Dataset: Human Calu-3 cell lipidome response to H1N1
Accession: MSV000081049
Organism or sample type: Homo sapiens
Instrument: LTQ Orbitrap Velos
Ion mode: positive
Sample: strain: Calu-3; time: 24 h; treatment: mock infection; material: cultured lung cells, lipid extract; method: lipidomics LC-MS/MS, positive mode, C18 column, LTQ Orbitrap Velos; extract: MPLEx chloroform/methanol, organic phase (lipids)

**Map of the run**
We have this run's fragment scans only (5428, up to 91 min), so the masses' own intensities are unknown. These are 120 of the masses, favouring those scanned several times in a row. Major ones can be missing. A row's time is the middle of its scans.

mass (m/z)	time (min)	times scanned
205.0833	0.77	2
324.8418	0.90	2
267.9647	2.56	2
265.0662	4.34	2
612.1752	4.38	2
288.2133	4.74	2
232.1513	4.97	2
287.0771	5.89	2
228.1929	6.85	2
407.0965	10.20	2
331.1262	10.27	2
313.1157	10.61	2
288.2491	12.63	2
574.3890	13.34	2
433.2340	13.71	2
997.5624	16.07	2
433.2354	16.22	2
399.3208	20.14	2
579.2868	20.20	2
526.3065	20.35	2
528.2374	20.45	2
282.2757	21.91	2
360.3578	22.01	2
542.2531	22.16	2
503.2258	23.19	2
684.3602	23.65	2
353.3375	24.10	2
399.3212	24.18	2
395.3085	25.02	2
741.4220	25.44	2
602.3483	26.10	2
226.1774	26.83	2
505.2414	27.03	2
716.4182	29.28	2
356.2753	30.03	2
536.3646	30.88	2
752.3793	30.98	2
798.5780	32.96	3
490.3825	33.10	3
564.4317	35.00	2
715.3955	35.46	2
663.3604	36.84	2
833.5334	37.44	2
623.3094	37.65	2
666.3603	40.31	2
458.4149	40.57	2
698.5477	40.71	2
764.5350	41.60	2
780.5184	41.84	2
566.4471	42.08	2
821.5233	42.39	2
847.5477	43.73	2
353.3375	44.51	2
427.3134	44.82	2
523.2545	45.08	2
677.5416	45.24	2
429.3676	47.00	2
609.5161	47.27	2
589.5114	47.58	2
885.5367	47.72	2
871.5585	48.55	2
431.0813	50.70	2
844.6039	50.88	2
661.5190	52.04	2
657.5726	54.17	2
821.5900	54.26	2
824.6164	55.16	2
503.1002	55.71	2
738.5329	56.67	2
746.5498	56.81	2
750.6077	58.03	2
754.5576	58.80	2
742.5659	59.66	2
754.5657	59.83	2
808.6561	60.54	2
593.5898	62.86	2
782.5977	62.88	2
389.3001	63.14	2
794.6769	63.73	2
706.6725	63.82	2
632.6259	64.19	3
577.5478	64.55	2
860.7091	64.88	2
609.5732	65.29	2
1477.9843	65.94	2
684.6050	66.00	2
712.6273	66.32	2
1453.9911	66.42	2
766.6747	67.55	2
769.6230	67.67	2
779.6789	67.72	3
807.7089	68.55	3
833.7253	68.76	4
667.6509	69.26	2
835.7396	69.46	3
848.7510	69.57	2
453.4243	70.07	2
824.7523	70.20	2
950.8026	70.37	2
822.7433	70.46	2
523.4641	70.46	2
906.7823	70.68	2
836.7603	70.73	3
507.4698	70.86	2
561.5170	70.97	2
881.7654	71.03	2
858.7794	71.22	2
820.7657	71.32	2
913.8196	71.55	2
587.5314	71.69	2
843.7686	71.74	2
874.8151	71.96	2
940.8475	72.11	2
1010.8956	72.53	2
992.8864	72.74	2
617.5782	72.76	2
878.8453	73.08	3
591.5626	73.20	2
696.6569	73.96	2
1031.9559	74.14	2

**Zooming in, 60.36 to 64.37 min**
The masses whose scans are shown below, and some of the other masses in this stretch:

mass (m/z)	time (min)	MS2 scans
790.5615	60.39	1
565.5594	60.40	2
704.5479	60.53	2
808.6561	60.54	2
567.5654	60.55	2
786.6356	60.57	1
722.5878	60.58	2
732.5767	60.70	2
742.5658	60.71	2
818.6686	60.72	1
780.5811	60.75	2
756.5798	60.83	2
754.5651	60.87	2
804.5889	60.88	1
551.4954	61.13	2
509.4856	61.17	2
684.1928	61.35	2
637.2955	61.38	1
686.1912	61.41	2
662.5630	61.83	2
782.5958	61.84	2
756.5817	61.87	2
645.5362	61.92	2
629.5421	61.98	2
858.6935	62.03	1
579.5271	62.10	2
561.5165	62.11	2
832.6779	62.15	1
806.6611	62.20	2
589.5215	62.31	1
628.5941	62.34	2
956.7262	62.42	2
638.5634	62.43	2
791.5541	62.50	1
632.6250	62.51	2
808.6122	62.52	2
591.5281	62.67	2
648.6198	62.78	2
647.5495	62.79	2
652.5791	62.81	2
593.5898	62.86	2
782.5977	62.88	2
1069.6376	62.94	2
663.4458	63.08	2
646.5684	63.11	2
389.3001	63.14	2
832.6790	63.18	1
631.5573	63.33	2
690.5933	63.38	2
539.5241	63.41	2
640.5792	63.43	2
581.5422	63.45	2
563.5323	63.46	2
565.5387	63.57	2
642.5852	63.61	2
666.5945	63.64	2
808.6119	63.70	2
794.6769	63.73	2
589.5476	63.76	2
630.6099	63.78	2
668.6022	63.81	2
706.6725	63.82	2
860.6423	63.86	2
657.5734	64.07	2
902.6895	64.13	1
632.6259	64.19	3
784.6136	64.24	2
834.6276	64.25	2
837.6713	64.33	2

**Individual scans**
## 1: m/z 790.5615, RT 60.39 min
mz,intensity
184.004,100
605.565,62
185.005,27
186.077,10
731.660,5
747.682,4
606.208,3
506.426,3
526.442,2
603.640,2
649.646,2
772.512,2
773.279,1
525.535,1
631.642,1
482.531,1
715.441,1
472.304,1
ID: C42H81NO10P+; most likely C42H80NO10P as [M+H]+. No structure assigned. Likely class: Glycerophospholipids. A better scan would help confirm this.
Assigned peaks: 605.565 C36H78O4P+ (C6H3NO6 lost)

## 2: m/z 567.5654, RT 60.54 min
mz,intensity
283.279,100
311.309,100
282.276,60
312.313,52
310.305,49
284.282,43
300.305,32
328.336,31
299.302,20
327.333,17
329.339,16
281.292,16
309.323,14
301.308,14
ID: Best ion formula, uncertain: C36H73N2O2+. What was isolated is the M+2 isotope of that ion.

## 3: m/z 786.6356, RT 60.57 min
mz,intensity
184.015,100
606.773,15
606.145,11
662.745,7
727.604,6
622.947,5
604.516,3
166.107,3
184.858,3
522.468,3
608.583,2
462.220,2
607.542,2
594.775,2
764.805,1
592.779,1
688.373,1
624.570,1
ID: Best ion formula, uncertain: C45H89NO7P+.
Assigned peaks: 727.604 C43H84O6P+ (C2H5NO lost); 184.015 C7H7NO3P+

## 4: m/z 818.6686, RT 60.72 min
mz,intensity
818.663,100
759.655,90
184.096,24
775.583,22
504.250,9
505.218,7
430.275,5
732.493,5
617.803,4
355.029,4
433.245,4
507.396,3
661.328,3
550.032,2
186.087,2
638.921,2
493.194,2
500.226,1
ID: Best ion formula, uncertain: C46H93NO8P+. A better scan would help confirm this.

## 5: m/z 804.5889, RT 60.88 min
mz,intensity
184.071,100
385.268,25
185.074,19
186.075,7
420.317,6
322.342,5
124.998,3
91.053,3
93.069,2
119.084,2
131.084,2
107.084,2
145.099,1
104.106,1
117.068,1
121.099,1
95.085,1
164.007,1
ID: Ion formula C47H83NO7P+; adduct and structure open. A better scan would help confirm this.

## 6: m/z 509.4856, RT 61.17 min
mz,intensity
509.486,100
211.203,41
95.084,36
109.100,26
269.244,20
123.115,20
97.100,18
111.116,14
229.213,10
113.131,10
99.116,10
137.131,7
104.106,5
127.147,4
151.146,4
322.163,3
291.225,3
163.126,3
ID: Small ions: 127.147 C9H19+, 104.106 C5H14NO+. No formula scored well. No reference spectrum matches.

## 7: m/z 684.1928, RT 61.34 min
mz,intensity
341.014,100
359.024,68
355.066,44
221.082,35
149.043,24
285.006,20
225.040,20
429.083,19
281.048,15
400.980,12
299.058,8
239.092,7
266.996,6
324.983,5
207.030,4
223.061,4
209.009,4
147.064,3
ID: Likely siloxane background ion.

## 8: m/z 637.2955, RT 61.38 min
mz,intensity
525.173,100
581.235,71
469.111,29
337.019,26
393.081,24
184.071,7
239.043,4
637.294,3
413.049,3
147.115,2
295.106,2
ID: Neutral losses: C4H8 to 581.235. Tentative formulas, best first: C34H46NaO10+, score 0.08. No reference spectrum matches.

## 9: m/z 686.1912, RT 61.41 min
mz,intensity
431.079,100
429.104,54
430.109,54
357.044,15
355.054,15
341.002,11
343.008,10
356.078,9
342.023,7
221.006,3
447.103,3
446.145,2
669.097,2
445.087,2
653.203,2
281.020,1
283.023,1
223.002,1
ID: Best ion formula, uncertain: C29H36NO18+. A better scan would help confirm this.
Assigned peaks: 430.109 C18H22O12+•; 429.104 C18H21O12+; 357.044 C14H13O11+; 356.078 C18H14NO7+; 341.002 C12H7NO11+•

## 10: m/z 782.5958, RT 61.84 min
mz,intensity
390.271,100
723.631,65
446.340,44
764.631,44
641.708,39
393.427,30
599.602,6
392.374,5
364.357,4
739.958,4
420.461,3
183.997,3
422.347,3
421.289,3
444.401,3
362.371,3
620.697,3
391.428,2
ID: Best ion formula, uncertain: C45H83NO7P+. What was isolated is the M+2 isotope of that ion.

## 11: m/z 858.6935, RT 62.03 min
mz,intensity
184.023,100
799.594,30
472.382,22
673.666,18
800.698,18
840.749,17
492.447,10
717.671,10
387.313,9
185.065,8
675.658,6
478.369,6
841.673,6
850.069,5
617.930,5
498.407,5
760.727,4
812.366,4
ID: Best ion formula, uncertain: C49H97NO8P+.

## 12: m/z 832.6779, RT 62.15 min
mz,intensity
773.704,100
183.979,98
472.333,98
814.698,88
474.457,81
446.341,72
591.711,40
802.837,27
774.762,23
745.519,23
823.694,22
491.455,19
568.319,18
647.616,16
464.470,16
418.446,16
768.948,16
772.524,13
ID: Ion formula C47H95NO8P+; adduct and structure open. A better scan would help confirm this.

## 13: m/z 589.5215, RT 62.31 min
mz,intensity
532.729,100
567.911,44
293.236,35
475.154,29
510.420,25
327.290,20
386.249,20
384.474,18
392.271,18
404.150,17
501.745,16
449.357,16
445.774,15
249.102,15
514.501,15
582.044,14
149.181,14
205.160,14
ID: Best ion formula, uncertain: C38H69O4+. A better scan would help confirm this.

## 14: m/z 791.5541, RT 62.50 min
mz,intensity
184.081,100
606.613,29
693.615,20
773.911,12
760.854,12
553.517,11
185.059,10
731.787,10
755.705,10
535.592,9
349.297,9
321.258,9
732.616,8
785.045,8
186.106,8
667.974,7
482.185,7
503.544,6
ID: A weak lead: PS 35:2, C41H76NO10P, [M+NH4]+. A better scan would help confirm this.
Assigned peaks: 553.517 C35H69O4+; 535.592 C36H75N2+; 321.258 C24H33+; 185.059 C12H9O2+; 184.081 C5H14NO6+

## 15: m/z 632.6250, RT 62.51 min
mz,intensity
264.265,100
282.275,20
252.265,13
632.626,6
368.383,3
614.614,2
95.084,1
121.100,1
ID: Best ion formula, uncertain: C42H80NO2+. What was isolated is the M+2 isotope of that ion.

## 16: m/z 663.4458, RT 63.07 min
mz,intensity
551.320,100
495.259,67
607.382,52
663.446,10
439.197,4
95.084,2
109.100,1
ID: Neutral losses: C4H8 to 607.382. Tentative formulas, best first: C38H63O9+, score 0.59. Top candidate: [M+H]+ of C38H62O9. Assuming C38H63O9+: fragments: 607.382 C34H55O9+, 551.320 C30H47O9+, 495.259 C26H39O9+, 439.197 C22H31O9+. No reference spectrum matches.

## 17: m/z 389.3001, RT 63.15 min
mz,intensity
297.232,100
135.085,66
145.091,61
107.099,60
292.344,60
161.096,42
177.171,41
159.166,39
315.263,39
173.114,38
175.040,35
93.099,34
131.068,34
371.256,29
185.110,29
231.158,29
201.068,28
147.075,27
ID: No formula scored well. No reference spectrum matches.

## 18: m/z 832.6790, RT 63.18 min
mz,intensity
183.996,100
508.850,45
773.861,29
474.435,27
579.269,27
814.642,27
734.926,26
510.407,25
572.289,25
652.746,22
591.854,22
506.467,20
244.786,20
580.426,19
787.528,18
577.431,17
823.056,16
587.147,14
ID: Best ion formula, uncertain: C47H95NO8P+.

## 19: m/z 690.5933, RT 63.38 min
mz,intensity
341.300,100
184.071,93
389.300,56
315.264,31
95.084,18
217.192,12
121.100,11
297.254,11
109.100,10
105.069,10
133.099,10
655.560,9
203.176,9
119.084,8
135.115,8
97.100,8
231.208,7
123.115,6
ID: Likely inorganic or metal-containing ion. A better scan would help confirm this.

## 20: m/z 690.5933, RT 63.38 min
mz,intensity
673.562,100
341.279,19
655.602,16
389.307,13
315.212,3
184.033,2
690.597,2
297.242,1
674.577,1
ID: Likely inorganic or metal-containing ion. A better scan would help confirm this.

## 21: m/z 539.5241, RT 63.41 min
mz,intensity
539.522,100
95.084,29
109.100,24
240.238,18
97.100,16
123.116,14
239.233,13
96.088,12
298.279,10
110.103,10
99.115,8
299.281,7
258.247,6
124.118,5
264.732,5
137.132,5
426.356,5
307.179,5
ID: Small ions: 137.132 C10H17+. No formula scored well. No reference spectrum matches.

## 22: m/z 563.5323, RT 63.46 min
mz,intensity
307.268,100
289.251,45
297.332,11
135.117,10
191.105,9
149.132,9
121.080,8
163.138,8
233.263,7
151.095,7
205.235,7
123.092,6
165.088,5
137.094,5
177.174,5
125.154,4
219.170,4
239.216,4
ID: Small ions: 149.132 C11H17+, 135.117 C10H15+, 123.092 C7H11N2+. No formula scored well. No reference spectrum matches.

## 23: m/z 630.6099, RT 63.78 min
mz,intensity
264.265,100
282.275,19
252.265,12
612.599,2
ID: Likely inorganic or metal-containing ion. A better scan would help confirm this.

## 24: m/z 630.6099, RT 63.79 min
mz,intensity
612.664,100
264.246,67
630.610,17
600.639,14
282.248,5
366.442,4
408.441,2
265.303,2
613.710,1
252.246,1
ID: Likely inorganic or metal-containing ion. A better scan would help confirm this.

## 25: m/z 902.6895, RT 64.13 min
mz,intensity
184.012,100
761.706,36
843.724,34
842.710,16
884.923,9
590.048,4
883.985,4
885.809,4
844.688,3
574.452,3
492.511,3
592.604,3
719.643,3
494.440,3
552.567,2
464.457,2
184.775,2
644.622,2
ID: Best ion formula, uncertain: C50H97NO10P+. A better scan would help confirm this.
Assigned peaks: 761.706 C49H93O5+ (CH4NO5P lost)

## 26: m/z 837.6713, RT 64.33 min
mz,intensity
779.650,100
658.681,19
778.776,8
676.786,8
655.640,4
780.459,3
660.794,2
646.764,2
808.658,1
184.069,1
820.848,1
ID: Best ion formula, uncertain: C50H94O7P+. Another ion of the same compound would help confirm this. Some main peaks are unassigned, so the spectrum may be mixed.

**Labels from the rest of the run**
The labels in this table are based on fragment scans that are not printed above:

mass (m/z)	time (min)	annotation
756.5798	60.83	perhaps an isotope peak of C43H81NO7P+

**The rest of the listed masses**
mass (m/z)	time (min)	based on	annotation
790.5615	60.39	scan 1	probably C42H80NO10P [M+H]+
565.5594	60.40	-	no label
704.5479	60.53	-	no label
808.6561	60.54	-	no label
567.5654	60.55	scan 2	perhaps an isotope peak of C36H73N2O2+
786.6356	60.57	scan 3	tentatively C45H89NO7P+
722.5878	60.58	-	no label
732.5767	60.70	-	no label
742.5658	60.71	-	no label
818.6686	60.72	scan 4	tentatively C46H93NO8P+
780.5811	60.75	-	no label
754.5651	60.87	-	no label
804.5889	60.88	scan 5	probably C47H83NO7P+
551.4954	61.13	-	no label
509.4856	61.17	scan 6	no label
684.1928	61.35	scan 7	probably a siloxane background ion
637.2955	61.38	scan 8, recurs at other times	no label (perhaps background, or a peak's tail)
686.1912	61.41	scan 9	tentatively C29H36NO18+
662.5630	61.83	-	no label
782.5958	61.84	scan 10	perhaps an isotope peak of C45H83NO7P+
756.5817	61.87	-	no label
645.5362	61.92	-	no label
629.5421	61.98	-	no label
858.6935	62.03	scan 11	tentatively C49H97NO8P+
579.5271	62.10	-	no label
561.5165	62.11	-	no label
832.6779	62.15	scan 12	probably C47H95NO8P+
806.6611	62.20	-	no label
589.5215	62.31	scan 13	tentatively C38H69O4+
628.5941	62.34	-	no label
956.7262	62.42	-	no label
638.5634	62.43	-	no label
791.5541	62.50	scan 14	tentatively PS 35:2, C41H76NO10P [M+NH4]+
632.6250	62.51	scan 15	perhaps an isotope peak of C42H80NO2+
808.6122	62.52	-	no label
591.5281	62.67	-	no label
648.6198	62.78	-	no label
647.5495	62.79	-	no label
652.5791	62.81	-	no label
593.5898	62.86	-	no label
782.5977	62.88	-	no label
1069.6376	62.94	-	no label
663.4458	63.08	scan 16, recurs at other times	no label (perhaps background, or a peak's tail)
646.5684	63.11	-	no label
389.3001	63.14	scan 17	no label
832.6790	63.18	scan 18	tentatively C47H95NO8P+
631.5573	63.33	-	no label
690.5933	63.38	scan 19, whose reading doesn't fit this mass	no label
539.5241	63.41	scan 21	no label
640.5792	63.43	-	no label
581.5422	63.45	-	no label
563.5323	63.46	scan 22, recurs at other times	no label (perhaps background, or a peak's tail)
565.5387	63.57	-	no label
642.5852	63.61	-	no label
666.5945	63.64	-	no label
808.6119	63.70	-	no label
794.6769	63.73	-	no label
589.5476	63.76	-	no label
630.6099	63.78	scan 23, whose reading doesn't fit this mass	no label
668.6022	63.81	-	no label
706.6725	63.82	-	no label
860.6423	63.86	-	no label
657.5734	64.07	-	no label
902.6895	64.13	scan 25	tentatively C50H97NO10P+
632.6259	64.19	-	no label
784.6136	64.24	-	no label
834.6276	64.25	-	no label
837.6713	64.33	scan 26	tentatively C50H94O7P+ (the spectrum may be mixed)